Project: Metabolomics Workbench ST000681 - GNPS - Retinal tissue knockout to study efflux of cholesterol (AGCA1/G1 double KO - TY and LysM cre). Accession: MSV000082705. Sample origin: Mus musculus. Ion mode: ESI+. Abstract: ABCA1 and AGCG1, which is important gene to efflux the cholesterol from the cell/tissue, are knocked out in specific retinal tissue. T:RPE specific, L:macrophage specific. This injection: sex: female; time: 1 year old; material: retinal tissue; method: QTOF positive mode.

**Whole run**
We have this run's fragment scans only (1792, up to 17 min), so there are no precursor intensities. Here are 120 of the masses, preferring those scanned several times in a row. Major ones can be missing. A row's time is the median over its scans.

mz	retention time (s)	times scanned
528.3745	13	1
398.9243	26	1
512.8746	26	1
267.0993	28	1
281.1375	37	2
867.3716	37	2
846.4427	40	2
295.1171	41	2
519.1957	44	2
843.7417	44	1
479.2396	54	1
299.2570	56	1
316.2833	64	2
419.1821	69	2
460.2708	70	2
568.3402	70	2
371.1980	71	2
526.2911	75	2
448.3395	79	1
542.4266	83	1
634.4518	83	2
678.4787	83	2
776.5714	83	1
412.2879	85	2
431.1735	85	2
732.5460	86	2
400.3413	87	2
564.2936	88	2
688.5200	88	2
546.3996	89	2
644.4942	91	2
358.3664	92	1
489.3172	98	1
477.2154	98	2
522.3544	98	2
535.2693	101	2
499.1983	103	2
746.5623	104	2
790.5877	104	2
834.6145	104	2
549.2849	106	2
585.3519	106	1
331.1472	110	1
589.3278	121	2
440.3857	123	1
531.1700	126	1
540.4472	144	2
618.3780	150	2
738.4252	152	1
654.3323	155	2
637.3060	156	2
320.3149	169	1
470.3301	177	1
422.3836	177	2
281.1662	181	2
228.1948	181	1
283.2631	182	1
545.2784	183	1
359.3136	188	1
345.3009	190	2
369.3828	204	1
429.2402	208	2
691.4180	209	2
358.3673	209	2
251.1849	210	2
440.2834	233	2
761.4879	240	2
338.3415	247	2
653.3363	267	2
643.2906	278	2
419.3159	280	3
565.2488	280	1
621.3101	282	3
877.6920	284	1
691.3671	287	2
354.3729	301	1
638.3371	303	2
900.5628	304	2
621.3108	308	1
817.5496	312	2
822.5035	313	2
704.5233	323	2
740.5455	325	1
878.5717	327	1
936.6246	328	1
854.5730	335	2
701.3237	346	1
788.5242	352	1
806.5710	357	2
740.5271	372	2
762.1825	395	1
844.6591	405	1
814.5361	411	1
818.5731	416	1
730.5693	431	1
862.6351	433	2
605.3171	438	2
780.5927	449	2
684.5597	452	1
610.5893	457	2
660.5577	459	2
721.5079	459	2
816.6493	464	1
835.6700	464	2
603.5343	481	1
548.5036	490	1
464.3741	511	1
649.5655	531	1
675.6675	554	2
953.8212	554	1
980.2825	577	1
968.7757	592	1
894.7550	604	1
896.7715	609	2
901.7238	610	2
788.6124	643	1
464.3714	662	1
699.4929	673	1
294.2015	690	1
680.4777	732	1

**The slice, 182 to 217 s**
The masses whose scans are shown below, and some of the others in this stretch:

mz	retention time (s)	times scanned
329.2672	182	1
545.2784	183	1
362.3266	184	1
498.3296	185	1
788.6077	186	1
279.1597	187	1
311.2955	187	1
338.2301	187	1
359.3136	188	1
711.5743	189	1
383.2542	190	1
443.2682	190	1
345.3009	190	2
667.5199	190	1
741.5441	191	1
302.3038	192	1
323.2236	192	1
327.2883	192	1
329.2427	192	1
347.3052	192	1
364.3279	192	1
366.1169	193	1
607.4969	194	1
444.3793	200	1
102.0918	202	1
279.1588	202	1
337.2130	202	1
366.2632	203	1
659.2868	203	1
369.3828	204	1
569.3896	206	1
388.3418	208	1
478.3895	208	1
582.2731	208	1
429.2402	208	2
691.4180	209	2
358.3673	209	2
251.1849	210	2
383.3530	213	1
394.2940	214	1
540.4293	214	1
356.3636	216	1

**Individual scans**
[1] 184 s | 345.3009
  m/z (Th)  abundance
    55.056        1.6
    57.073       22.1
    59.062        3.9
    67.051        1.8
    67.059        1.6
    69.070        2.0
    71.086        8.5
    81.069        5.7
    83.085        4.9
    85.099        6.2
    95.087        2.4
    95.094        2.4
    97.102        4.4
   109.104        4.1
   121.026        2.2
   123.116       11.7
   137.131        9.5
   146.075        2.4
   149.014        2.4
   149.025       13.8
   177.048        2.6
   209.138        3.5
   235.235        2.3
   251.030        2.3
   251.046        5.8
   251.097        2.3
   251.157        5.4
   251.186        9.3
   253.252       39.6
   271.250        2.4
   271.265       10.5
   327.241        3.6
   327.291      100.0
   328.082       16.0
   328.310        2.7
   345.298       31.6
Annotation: Tentatively the lipid MG 17:0 (C20H40O4, [M+H]+). A better scan would help confirm this.
Fragment ions:
m/z 345.298 C20H41O4+ (precursor)
m/z 327.291 C20H39O3+
m/z 253.252 C17H33O+
m/z 123.116 C9H15+
m/z 97.102 C7H13+
m/z 83.085 C6H11+
m/z 81.069 C6H9+
m/z 71.086 C5H11+

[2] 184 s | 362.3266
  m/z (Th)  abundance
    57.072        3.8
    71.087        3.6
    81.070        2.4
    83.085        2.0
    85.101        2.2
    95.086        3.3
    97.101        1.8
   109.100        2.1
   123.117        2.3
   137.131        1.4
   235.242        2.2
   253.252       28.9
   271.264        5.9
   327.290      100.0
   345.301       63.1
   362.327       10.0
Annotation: Probably MG 17:0, C20H40O4, as [M+NH4]+.
Fragment ions:
m/z 362.327 C20H44NO4+ (precursor)
m/z 345.301 C20H41O4+
m/z 327.290 C20H39O3+
m/z 271.264 C17H35O2+
m/z 253.252 C17H33O+

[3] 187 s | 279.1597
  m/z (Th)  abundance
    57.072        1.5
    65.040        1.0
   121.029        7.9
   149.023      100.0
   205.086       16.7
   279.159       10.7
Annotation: [M+H]+ of C16H22O4; a weak lead is Dibutyl phthalate, CCCCOC(=O)c1ccccc1C(=O)OCCCC or something close to it. Likely class: Benzene and substituted derivatives.
Fragment ions:
m/z 279.159 C16H23O4+ (precursor)
m/z 205.086 C12H13O3+
m/z 149.023 C8H5O3+
m/z 121.029 C7H5O2+

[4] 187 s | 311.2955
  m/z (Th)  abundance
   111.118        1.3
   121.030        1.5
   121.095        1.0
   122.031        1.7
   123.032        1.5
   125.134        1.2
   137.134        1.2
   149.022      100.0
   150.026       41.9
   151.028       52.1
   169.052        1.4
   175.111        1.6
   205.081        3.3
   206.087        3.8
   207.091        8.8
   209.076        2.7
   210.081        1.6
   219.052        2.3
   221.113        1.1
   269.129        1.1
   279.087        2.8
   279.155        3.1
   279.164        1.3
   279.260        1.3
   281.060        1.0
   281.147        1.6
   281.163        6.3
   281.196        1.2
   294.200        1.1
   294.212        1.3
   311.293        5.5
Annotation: Best ion formula, uncertain: C20H39O2+. Much of the strong signal is not assigned to this ion.

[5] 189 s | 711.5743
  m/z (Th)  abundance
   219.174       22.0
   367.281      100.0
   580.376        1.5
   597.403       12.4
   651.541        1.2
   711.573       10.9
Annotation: Elutes with scan 2, and together they fit one molecule, C20H40O4, as [M+NH4]+ there and [2M+Na]+ here. Probably MG 17:0, C20H40O4, as [2M+Na]+. This ion alone may not settle the call.
Fragment ions:
m/z 711.573 C40H80NaO8+ (precursor)
m/z 367.281 C20H40NaO4+
m/z 219.174 C15H23O+

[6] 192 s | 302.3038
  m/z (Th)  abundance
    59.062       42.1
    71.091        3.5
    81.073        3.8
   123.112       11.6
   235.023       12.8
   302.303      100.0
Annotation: Best ion formula, uncertain: C18H40NO2+. A better scan would help confirm this.

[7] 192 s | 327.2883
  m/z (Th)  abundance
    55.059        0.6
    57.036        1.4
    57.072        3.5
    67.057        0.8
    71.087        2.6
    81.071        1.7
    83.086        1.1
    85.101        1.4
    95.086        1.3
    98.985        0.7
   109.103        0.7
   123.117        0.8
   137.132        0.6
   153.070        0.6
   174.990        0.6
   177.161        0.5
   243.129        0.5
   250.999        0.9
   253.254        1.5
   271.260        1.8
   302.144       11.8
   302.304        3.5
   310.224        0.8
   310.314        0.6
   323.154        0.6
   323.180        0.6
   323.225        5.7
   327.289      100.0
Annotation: Appears at about the same time as scan 1, and together they fit one molecule, C20H40O4, as [M+H]+ there and [M+H-H2O]+ here. That would make the ion C20H39O3+.

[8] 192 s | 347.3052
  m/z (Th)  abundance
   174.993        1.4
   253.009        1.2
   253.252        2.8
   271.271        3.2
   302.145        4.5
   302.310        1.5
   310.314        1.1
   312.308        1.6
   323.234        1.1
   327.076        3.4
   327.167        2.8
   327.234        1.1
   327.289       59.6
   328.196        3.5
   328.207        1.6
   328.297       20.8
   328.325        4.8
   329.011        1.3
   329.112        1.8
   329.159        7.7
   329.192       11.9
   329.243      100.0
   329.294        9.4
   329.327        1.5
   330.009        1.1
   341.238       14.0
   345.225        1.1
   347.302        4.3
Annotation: Best ion formula, uncertain: C20H41O4+. What was isolated is the M+2 isotope of that ion.

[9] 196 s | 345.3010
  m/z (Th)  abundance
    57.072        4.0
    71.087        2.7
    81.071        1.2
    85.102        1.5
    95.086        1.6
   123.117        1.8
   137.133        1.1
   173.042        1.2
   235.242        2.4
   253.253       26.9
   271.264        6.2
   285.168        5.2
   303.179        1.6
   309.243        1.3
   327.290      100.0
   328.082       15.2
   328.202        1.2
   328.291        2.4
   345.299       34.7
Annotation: Tentatively the lipid MG 17:0 (C20H40O4, [M+H]+).
Fragment ions:
m/z 345.299 C20H41O4+ (precursor)
m/z 327.290 C20H39O3+
m/z 271.264 C17H35O2+
m/z 253.253 C17H33O+

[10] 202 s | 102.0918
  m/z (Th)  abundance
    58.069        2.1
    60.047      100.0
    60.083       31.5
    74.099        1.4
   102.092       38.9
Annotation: Best ion formula, uncertain: C5H12NO+. Much of the strong signal is not assigned to this ion.

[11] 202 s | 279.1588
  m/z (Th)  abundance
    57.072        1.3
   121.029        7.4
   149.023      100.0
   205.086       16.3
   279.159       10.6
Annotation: [M+H]+ of C16H22O4; a weak lead is Dibutyl phthalate, CCCCOC(=O)c1ccccc1C(=O)OCCCC or something close to it. Likely class: Benzene and substituted derivatives.
Structure candidates for C16H22O4 [M+H]+, most likely first:
Dibutyl phthalate, CCCCOC(=O)c1ccccc1C(=O)OCCCC 0.41
Diisobutyl phthalate, CC(C)COC(=O)c1ccccc1C(=O)OCC(C)C 0.08
Octyl hydrogen phthalate, CCCCCCCCOC(=O)c1ccccc1C(=O)O 0.08
Butyl isobutyl phthalate, CCCCOC(=O)c1ccccc1C(=O)OCC(C)C 0.08
something else 0.35
Fragment ions:
m/z 279.159 C16H23O4+ (precursor)
m/z 205.086 C12H13O3+
m/z 149.023 C8H5O3+
m/z 121.029 C7H5O2+

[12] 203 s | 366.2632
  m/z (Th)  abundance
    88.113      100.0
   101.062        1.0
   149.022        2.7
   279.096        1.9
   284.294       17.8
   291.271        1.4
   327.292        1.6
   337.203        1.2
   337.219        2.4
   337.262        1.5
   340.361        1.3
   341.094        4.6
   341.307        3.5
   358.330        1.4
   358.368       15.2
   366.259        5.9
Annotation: Small ions: 88.113 C5H14N+. Formula candidates: C21H36NO4+ 0.20.

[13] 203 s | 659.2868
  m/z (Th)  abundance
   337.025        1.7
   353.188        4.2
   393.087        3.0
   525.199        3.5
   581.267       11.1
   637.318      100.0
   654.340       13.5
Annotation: Best ion formula, uncertain: C33H50NaO8P2+. Much of the strong signal is not assigned to this ion.

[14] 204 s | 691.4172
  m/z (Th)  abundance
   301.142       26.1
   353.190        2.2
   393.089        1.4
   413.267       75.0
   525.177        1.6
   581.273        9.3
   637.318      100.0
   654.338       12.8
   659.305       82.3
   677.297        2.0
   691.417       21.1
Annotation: Best ion formula, uncertain: C40H60NaO8+. Much of the strong signal is not assigned to this ion.

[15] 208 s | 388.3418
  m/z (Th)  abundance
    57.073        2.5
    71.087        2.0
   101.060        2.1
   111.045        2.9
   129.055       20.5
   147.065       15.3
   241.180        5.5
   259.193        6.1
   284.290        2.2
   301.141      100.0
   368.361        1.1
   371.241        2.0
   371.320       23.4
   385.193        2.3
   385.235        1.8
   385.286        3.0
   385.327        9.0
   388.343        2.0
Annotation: Best ion formula, uncertain: C22H46NO4+. A better scan would help confirm this. Much of the strong signal is not assigned to this ion.

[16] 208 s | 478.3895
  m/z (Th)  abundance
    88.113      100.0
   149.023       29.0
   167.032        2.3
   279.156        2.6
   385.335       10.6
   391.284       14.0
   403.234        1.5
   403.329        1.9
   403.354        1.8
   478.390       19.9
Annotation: Best ion formula, uncertain: C29H52NO4+.
Fragment ions:
m/z 478.390 C29H52NO4+ (precursor)
m/z 391.284 C24H39O4+
m/z 385.335 C26H43NO+•
m/z 149.023 C8H5O3+
m/z 88.113 C5H14N+

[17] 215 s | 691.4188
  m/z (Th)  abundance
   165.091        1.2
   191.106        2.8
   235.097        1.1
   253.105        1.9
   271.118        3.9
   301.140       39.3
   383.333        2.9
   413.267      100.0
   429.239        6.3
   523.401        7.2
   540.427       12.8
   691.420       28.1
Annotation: C40H60NaO8+; most likely C40H60O8 as [M+Na]+. No structure assigned.
Structure candidates for C40H60O8 [M+Na]+, most likely first:
CCC(C)C(=O)c1c(O)c(CC=C(C)C)c(O)c(C(CCCCC(C)C)c2c(O)c(CC=C(C)C)c(O)c(C(O)C(C)CC)c2O)c1O (in silico) 0.14
something else 0.86
Fragment ions:
m/z 691.420 C40H60NaO8+ (precursor)
m/z 523.401 C31H55O6+
m/z 429.239 C27H34NaO3+
m/z 301.140 C16H22NaO4+

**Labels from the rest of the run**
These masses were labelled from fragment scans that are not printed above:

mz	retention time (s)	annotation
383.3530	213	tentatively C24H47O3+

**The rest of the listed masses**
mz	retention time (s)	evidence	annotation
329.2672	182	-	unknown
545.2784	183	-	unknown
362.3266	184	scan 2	likely MG 17:0, C20H40O4 [M+NH4]+
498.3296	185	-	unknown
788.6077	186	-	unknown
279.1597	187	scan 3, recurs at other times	tentatively Dibutyl phthalate or an isomer, C16H22O4 [M+H]+, usually a lab contaminant (perhaps background, or a peak's tail)
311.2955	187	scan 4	tentatively C20H39O2+ (the spectrum may be mixed)
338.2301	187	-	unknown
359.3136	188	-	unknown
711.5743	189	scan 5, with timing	probably [2M+Na]+ of the molecule that gives 362.3266 (likely MG 17:0)
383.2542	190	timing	probably [M+K]+ of the molecule that gives 345.3009 (tentatively MG 17:0)
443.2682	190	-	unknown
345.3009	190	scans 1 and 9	tentatively MG 17:0, C20H40O4 [M+H]+
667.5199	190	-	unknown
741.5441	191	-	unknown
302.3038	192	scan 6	tentatively C18H40NO2+
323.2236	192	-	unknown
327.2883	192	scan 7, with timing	probably [M+H-H2O]+ of the molecule that gives 345.3009 (tentatively MG 17:0)
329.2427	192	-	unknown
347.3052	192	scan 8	perhaps an isotope peak of C20H41O4+
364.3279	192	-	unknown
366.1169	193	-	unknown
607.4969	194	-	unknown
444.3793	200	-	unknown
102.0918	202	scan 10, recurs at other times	tentatively C5H12NO+ (the spectrum may be mixed) (perhaps background, or a peak's tail)
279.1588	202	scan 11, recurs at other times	tentatively Dibutyl phthalate or an isomer, C16H22O4 [M+H]+, usually a lab contaminant (perhaps background, or a peak's tail)
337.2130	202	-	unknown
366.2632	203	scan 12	unknown
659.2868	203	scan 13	tentatively C33H50NaO8P2+ (the spectrum may be mixed)
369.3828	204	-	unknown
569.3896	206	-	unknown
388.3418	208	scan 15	tentatively C22H46NO4+ (the spectrum may be mixed)
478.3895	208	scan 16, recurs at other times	tentatively C29H52NO4+ (perhaps background, or a peak's tail)
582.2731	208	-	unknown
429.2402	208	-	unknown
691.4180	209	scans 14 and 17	probably C40H60O8 [M+Na]+
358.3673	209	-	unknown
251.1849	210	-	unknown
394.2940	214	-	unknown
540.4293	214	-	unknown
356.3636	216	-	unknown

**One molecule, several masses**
- At 184 s, 2 masses probably come from one molecule, likely MG 17:0 (C20H40O4): 362.3266 [M+NH4]+ and 711.5743 [2M+Na]+.
- At 190 s, 3 masses probably come from one molecule, tentatively MG 17:0 (C20H40O4): 345.3009 [M+H]+, 383.2542 [M+K]+ and 327.2883 [M+H-H2O]+.